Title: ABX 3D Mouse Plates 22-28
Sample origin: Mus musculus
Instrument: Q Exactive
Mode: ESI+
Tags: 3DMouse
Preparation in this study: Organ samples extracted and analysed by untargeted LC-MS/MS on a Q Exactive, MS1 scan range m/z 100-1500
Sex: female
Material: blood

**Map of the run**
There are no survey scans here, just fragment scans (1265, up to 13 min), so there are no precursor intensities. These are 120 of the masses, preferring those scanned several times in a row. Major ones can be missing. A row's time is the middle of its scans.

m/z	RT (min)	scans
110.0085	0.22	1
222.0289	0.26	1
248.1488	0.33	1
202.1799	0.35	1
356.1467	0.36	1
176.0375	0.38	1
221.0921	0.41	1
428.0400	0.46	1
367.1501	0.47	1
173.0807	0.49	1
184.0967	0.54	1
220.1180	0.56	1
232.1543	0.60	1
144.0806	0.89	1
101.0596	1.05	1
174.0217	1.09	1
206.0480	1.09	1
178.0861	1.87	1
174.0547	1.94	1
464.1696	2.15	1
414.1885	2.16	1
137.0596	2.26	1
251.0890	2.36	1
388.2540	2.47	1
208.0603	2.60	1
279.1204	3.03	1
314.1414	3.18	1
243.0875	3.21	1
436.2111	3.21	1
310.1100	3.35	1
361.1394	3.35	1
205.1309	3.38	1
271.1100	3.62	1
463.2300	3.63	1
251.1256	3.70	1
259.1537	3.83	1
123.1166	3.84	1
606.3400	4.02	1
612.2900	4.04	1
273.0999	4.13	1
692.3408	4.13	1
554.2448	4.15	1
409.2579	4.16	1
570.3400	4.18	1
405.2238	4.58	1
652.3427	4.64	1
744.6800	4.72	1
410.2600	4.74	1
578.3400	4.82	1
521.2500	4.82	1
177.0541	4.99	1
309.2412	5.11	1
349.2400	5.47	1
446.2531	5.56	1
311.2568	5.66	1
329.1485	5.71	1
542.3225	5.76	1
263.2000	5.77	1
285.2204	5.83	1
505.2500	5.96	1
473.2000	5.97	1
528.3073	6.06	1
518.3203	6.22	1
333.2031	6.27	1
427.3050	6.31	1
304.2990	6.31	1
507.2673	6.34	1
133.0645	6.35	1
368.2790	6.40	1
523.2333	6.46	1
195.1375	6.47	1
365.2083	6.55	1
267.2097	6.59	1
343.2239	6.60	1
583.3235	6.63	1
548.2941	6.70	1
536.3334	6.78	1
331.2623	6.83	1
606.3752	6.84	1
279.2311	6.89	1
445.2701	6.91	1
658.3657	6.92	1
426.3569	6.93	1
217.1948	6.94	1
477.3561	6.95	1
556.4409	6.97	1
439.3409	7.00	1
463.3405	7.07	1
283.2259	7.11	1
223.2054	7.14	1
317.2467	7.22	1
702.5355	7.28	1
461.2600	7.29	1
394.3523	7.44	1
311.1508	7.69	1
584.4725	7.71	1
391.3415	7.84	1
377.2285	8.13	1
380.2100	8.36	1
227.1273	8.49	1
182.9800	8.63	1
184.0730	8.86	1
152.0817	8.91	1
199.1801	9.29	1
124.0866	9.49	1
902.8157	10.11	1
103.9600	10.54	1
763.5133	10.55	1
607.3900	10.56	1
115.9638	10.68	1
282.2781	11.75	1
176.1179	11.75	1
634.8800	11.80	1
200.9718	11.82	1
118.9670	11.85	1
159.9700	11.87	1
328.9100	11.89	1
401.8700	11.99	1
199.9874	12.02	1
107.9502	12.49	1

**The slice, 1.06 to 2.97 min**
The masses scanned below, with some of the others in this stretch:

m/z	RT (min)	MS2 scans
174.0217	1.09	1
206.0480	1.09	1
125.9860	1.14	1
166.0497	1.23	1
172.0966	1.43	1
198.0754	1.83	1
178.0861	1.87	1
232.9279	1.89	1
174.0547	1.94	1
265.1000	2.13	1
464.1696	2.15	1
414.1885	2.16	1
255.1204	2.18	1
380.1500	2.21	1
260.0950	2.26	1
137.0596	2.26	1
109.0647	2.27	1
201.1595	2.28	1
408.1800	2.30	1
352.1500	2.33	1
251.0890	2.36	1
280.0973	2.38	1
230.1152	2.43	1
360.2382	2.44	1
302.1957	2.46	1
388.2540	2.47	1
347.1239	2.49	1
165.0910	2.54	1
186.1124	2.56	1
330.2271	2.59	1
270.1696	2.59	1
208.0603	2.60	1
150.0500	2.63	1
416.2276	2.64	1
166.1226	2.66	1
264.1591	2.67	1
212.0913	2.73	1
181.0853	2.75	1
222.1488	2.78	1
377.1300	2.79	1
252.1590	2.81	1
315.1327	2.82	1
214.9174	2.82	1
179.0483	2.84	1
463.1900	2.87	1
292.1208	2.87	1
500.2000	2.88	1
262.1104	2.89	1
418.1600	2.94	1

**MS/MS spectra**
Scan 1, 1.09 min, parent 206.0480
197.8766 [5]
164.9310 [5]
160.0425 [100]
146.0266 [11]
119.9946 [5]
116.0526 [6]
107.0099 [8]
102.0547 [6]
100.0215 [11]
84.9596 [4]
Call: Likely formula C7H11NO4S ([M+H]+, ion C7H12NO4S+).
Peak assignments:
- 100.0215: C4H6NS+
- 102.0547: C4H8NO2+
- 116.0526: C5H10NS+
- 146.0266: C5H8NO2S+
- 160.0425: C6H10NO2S+

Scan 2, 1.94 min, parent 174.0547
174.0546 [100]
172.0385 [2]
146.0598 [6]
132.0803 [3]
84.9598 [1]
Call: Best ion formula, uncertain: C10H8NO2+.
Peak assignments:
- 146.0598: C9H8NO+
- 174.0546: precursor

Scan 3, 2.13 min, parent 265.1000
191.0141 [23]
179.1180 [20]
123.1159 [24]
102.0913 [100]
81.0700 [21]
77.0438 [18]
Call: Formula candidates: C13H17N2O2S+ 0.17. By mass alone: 81.0700 C6H9+.

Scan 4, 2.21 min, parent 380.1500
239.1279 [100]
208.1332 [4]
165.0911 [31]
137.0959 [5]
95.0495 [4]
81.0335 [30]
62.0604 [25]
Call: Formula candidates: C22H22NO5+ 0.21. By mass alone: 81.0335 C5H5O+, 62.0604 C2H8NO+.

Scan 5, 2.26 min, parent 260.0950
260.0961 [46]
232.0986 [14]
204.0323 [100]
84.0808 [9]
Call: [M+H]+ of C14H14ClN3; best candidate, uncertain: 4-chloro-1-(2-methylpropyl)imidazo[4,5-c]quinoline, CC(C)Cn1cnc2c(Cl)nc3ccccc3c21.
Structure candidates for C14H14ClN3 [M+H]+, most likely first:
- 4-chloro-1-(2-methylpropyl)imidazo[4,5-c]quinoline, CC(C)Cn1cnc2c(Cl)nc3ccccc3c21 0.66
- not listed 0.34
Peak assignments:
- 84.0808: C5H10N+
- 204.0323: C10H7ClN3+
- 260.0961: precursor

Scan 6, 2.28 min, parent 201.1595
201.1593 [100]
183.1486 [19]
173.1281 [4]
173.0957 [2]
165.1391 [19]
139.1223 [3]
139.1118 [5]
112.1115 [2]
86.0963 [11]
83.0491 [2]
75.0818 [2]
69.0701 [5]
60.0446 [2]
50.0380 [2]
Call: Likely formula C10H20N2O2 ([M+H]+, ion C10H21N2O2+).
Peak assignments:
- 60.0446: C2H6NO+
- 69.0701: C5H9+
- 83.0491: C5H7O+
- 86.0963: C5H12N+
- 112.1115: C7H14N+
- 139.1118: C9H15O+
- 139.1223: C8H15N2+
- 165.1391: C10H17N2+
- 173.1281: C8H17N2O2+
- 183.1486: C10H19N2O+
- 201.1593: precursor

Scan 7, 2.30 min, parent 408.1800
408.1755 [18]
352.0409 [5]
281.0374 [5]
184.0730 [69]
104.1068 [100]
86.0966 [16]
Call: Formula candidates: C24H26NO5+ 0.85. If C24H26NO5+: peaks explained: 104.1068 C5H14NO+, 86.0966 C5H12N+.

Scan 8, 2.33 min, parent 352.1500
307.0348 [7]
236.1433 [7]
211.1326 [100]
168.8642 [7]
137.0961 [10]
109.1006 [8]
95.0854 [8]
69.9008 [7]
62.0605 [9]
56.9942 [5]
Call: Formula candidates: C16H22N3O6+ 0.50. If C16H22N3O6+: fragment formulas: 211.1326 C12H19O3+, 137.0961 C9H13O+, 109.1006 C8H13+, 95.0854 C7H11+, 62.0605 C2H8NO+.

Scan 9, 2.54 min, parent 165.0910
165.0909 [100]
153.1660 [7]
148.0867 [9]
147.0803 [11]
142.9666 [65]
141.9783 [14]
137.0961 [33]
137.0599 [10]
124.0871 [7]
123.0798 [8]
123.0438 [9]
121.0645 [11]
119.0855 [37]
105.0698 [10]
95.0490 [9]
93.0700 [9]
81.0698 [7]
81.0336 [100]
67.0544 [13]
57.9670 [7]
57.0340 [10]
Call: Ion formula C10H13O2+; adduct and structure open.
Peak assignments:
- 57.0340: C3H5O+
- 67.0544: C5H7+
- 81.0336: C5H5O+
- 81.0698: C6H9+
- 93.0700: C7H9+
- 95.0490: C6H7O+
- 105.0698: C8H9+
- 119.0855: C9H11+
- 121.0645: C8H9O+
- 123.0438: C7H7O2+
- 123.0798: C8H11O+
- 137.0599: C8H9O2+
- 137.0961: C9H13O+
- 147.0803: C10H11O+
- 165.0909: precursor

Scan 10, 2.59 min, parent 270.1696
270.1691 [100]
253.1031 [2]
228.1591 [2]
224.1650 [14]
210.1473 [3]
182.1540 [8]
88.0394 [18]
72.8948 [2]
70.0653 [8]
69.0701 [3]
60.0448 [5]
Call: Ion formula C14H24NO4+; adduct and structure open.
Structure candidates for C14H23NO4 [M+H]+, most likely first:
- CC(C)=CCCC(C)=CCNC(CC(=O)O)C(=O)O 0.24
- CCCCCC=CC=CCNC(CC(=O)O)C(=O)O 0.15
- CC1C(N(CC(=O)O)CC(=O)O)CC2CC1C2(C)C 0.04
- not listed 0.57
Peak assignments:
- 60.0448: C2H6NO+
- 69.0701: C5H9+
- 70.0653: C4H8N+
- 88.0394: C3H6NO2+
- 182.1540: C11H20NO+
- 224.1650: C13H22NO2+
- 228.1591: C12H22NO3+
- 270.1691: precursor

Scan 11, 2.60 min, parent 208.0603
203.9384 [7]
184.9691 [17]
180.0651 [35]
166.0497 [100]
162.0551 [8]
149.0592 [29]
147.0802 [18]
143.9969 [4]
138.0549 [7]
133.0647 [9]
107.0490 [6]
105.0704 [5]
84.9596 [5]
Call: Ion formula C10H10NO4+; adduct and structure open.
Peak assignments:
- 105.0704: C8H9+
- 107.0490: C7H7O+
- 133.0647: C9H9O+
- 138.0549: C7H8NO2+
- 149.0592: C9H9O2+
- 162.0551: C9H8NO2+
- 166.0497: C8H8NO3+
- 180.0651: C9H10NO3+

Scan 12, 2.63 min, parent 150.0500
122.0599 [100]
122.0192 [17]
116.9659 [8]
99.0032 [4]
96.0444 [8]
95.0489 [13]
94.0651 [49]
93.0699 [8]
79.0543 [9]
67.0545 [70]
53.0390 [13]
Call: Precursor loses C2H4 to 122.0192. By mass alone: 79.0543 C6H7+.

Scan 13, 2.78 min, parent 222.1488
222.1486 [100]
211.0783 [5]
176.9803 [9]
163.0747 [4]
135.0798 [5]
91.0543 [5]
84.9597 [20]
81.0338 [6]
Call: Best ion formula, uncertain: C13H20NO2+.

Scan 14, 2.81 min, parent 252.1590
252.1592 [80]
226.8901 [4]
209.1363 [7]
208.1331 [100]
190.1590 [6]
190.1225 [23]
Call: Best ion formula, uncertain: C14H22NO3+.
Peak assignments:
- 190.1225: C12H16NO+
- 190.1590: C13H20N+
- 208.1331: C12H18NO2+
- 252.1592: precursor

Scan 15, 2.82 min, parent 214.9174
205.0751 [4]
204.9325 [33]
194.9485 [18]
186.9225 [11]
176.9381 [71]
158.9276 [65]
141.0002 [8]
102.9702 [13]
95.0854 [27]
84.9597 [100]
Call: Likely inorganic or metal-containing ion.

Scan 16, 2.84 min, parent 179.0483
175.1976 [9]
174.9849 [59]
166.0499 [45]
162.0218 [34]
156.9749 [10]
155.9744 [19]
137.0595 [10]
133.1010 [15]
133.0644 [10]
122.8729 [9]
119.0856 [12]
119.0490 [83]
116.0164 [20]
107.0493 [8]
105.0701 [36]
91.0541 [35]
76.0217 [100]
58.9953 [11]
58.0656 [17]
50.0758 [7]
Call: Best ion formula, uncertain: C5H11N2O3S+. The call may need more than this one scan.

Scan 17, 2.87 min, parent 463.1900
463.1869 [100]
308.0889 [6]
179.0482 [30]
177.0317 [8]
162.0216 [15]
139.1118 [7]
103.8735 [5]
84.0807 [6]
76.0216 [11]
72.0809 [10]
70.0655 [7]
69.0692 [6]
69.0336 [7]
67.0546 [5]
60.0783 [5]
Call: By mass alone: 139.1118 C9H15O+, 84.0807 C5H10N+, 72.0809 C4H10N+, 70.0655 C4H8N+, 69.0692 C5H9+, 69.0336 C4H5O+, 67.0546 C5H7+. Often a marker: 84.0807 (lysine or pipecolate immonium), 70.0655 (proline immonium); isomers are possible.

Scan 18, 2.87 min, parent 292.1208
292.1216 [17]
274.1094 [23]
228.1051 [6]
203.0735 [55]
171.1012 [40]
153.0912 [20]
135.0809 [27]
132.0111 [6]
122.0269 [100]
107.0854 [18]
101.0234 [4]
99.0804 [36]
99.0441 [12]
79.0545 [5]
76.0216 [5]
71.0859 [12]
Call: Likely formula C12H21NO5S ([M+H]+, ion C12H22NO5S+). Class: Carboxylic acids and derivatives.
Peak assignments:
- 71.0859: C5H11+
- 76.0216: C2H6NS+
- 79.0545: C6H7+
- 99.0441: C5H7O2+
- 99.0804: C6H11O+
- 101.0234: C4H5O3+
- 107.0854: C8H11+
- 122.0269: C3H8NO2S+
- 132.0111: C4H6NO2S+
- 135.0809: C9H11O+
- 153.0912: C9H13O2+
- 171.1012: C9H15O3+
- 203.0735: C9H15O3S+
- 228.1051: C11H18NO2S+
- 274.1094: C12H20NO4S+
- 292.1216: precursor

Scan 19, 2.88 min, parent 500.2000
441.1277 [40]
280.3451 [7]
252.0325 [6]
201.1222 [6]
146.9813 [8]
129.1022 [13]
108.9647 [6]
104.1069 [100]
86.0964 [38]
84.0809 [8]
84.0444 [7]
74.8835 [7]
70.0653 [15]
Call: Precursor loses C3H9N to 441.1277. By mass alone: 129.1022 C6H13N2O+, 104.1069 C5H14NO+, 86.0964 C5H12N+, 84.0809 C5H10N+, 84.0444 C4H6NO+, 70.0653 C4H8N+. Often a marker: 104.1069 (choline), 86.0964 (leucine or isoleucine immonium); isomers are possible.

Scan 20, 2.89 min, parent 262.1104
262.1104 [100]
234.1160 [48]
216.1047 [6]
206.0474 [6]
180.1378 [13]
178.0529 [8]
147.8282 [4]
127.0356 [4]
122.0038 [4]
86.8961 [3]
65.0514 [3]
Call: Formula candidates: C11H20NO4S+ 0.79. The first would be C11H19NO4S as [M+H]+. If C11H20NO4S+: assigned product ions: 234.1160 C10H20NO3S+, 216.1047 C10H18NO2S+, 206.0474 C7H12NO4S+, 180.1378 C11H18NO+, 178.0529 C6H12NO3S+. Precursor loses CO to 234.1160, CH2O2 to 216.1047, C4H8 to 206.0474.

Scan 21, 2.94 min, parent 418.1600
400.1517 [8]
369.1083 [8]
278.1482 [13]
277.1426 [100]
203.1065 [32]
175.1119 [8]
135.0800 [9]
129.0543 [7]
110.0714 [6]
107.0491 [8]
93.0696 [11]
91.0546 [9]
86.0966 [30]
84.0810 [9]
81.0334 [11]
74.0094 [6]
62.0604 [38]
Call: Formula C20H23N3O7 ([M+H]+), rings plus double bonds: 11. No structure assigned.
Peak assignments:
- 62.0604: C2H8NO+
- 81.0334: C5H5O+
- 84.0810: C5H10N+
- 86.0966: C5H12N+
- 91.0546: C7H7+
- 93.0696: C7H9+
- 107.0491: C7H7O+
- 110.0714: C5H8N3+
- 129.0543: C6H9O3+
- 135.0800: C9H11O+
- 175.1119: C12H15O+
- 203.1065: C13H15O2+
- 277.1426: C16H21O4+
- 369.1083: C19H17N2O6+
- 400.1517: C20H22N3O6+

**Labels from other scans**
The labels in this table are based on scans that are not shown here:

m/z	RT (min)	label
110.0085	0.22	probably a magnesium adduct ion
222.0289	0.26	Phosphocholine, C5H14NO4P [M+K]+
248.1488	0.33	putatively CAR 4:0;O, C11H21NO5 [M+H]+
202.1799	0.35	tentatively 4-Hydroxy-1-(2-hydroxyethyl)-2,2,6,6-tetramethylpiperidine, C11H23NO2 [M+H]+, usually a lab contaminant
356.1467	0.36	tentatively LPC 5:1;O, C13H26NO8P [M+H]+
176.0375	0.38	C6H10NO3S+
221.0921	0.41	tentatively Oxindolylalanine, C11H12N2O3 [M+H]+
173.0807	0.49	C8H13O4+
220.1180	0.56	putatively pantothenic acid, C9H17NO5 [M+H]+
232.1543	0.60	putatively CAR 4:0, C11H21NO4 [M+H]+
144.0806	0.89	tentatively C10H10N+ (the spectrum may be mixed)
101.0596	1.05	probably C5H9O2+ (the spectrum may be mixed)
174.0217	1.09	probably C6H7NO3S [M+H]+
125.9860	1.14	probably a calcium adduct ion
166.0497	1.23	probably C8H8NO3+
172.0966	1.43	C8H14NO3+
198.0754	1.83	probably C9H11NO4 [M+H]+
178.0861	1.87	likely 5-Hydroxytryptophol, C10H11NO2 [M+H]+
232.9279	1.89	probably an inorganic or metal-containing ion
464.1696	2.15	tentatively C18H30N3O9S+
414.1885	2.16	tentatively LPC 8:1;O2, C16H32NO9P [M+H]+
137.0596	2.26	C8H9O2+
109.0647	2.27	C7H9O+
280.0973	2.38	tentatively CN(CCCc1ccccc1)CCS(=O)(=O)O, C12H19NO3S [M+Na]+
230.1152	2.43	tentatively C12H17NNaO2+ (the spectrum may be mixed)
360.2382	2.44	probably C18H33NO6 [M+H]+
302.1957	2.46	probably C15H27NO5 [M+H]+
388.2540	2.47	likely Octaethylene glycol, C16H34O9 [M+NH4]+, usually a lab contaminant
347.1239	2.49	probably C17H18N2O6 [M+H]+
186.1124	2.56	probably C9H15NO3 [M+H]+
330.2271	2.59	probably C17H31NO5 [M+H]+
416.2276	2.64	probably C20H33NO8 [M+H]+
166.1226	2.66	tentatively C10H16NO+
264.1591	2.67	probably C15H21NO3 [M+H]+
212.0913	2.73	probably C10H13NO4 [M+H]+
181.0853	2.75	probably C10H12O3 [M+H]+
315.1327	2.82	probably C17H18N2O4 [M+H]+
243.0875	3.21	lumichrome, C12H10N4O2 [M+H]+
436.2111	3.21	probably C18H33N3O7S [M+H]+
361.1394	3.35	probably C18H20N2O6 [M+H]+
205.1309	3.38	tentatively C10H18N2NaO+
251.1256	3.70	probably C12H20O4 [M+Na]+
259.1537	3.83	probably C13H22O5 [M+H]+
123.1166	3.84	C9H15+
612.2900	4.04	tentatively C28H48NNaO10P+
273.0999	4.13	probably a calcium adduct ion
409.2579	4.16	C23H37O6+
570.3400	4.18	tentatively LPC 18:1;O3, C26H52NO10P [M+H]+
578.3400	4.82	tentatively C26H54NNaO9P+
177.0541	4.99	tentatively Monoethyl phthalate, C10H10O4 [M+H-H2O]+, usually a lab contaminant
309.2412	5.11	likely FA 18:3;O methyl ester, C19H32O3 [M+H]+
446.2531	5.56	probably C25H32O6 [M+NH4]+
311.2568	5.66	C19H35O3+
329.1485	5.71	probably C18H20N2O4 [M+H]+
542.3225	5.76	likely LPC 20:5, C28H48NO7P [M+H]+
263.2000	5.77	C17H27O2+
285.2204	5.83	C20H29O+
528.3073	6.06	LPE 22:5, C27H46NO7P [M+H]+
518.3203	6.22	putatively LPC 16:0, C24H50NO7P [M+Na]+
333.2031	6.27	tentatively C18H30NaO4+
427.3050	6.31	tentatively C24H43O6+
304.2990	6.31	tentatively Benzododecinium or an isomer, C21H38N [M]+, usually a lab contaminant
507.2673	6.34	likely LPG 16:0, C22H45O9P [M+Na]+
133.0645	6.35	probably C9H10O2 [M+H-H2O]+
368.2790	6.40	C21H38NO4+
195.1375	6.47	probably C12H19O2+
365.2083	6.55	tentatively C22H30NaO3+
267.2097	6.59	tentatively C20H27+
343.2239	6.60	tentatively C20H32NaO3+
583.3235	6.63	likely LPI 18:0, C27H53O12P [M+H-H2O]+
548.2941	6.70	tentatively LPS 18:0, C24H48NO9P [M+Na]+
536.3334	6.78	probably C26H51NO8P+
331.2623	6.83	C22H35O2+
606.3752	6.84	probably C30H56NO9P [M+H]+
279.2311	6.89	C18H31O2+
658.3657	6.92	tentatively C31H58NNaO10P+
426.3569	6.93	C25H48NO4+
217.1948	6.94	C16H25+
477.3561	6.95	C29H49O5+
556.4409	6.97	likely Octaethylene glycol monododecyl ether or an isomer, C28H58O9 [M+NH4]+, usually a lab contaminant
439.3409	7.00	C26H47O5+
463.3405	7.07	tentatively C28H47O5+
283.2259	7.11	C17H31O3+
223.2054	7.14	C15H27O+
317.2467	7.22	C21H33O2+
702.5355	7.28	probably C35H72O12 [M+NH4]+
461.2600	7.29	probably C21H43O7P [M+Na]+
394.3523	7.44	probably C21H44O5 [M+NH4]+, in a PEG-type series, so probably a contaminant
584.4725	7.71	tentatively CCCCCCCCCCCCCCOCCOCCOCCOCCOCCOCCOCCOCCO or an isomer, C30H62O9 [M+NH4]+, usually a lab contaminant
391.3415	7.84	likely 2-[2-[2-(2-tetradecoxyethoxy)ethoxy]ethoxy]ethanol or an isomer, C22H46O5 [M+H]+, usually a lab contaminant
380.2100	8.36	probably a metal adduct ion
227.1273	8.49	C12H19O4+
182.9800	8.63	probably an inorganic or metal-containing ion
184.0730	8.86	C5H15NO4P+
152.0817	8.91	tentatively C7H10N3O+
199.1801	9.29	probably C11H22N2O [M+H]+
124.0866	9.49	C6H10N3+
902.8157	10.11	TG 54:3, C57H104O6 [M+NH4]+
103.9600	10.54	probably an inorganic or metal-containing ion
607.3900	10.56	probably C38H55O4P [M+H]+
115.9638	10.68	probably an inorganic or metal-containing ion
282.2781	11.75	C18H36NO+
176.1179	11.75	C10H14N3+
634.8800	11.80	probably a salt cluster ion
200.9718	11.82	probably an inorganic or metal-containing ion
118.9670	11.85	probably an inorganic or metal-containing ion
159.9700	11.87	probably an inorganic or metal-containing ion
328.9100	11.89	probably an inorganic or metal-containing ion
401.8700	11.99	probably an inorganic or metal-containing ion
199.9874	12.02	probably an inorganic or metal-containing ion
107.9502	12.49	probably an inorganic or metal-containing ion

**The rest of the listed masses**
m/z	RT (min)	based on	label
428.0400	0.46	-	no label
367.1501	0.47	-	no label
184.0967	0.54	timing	probably [M+H-2H2O]+ of the molecule that gives 220.1180 (putatively pantothenic acid)
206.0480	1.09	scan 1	probably C7H11NO4S [M+H]+
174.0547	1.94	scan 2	tentatively C10H8NO2+
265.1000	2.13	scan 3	no label
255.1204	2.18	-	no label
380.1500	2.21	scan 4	no label
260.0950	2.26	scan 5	tentatively 4-chloro-1-(2-methylpropyl)imidazo[4,5-c]quinoline, C14H14ClN3 [M+H]+
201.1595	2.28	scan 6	probably C10H20N2O2 [M+H]+
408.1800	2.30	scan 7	no label
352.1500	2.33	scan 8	no label
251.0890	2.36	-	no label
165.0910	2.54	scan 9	C10H13O2+
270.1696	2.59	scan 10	C14H24NO4+
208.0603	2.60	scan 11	C10H10NO4+
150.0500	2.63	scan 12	no label
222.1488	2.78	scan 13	tentatively C13H20NO2+
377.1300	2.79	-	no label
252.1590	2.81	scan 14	tentatively C14H22NO3+
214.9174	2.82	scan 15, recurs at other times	probably an inorganic or metal-containing ion (perhaps background, or a peak's tail)
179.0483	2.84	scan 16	tentatively C5H11N2O3S+
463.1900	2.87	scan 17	no label
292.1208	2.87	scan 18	probably C12H21NO5S [M+H]+
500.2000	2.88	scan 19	no label
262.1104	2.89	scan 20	no label
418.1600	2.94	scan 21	probably C20H23N3O7 [M+H]+
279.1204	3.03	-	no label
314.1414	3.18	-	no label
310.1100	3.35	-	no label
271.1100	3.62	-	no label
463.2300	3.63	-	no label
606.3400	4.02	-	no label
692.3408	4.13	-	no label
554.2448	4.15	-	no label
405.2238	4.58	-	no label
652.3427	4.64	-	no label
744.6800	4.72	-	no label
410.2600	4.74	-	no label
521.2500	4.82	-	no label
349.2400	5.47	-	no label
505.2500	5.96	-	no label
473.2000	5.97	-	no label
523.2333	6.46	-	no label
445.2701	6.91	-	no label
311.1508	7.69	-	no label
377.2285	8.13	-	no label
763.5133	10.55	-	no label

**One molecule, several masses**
- At 0.56 min, 2 masses probably come from one molecule, putatively pantothenic acid (C9H17NO5): 220.1180 [M+H]+ and 184.0967 [M+H-2H2O]+.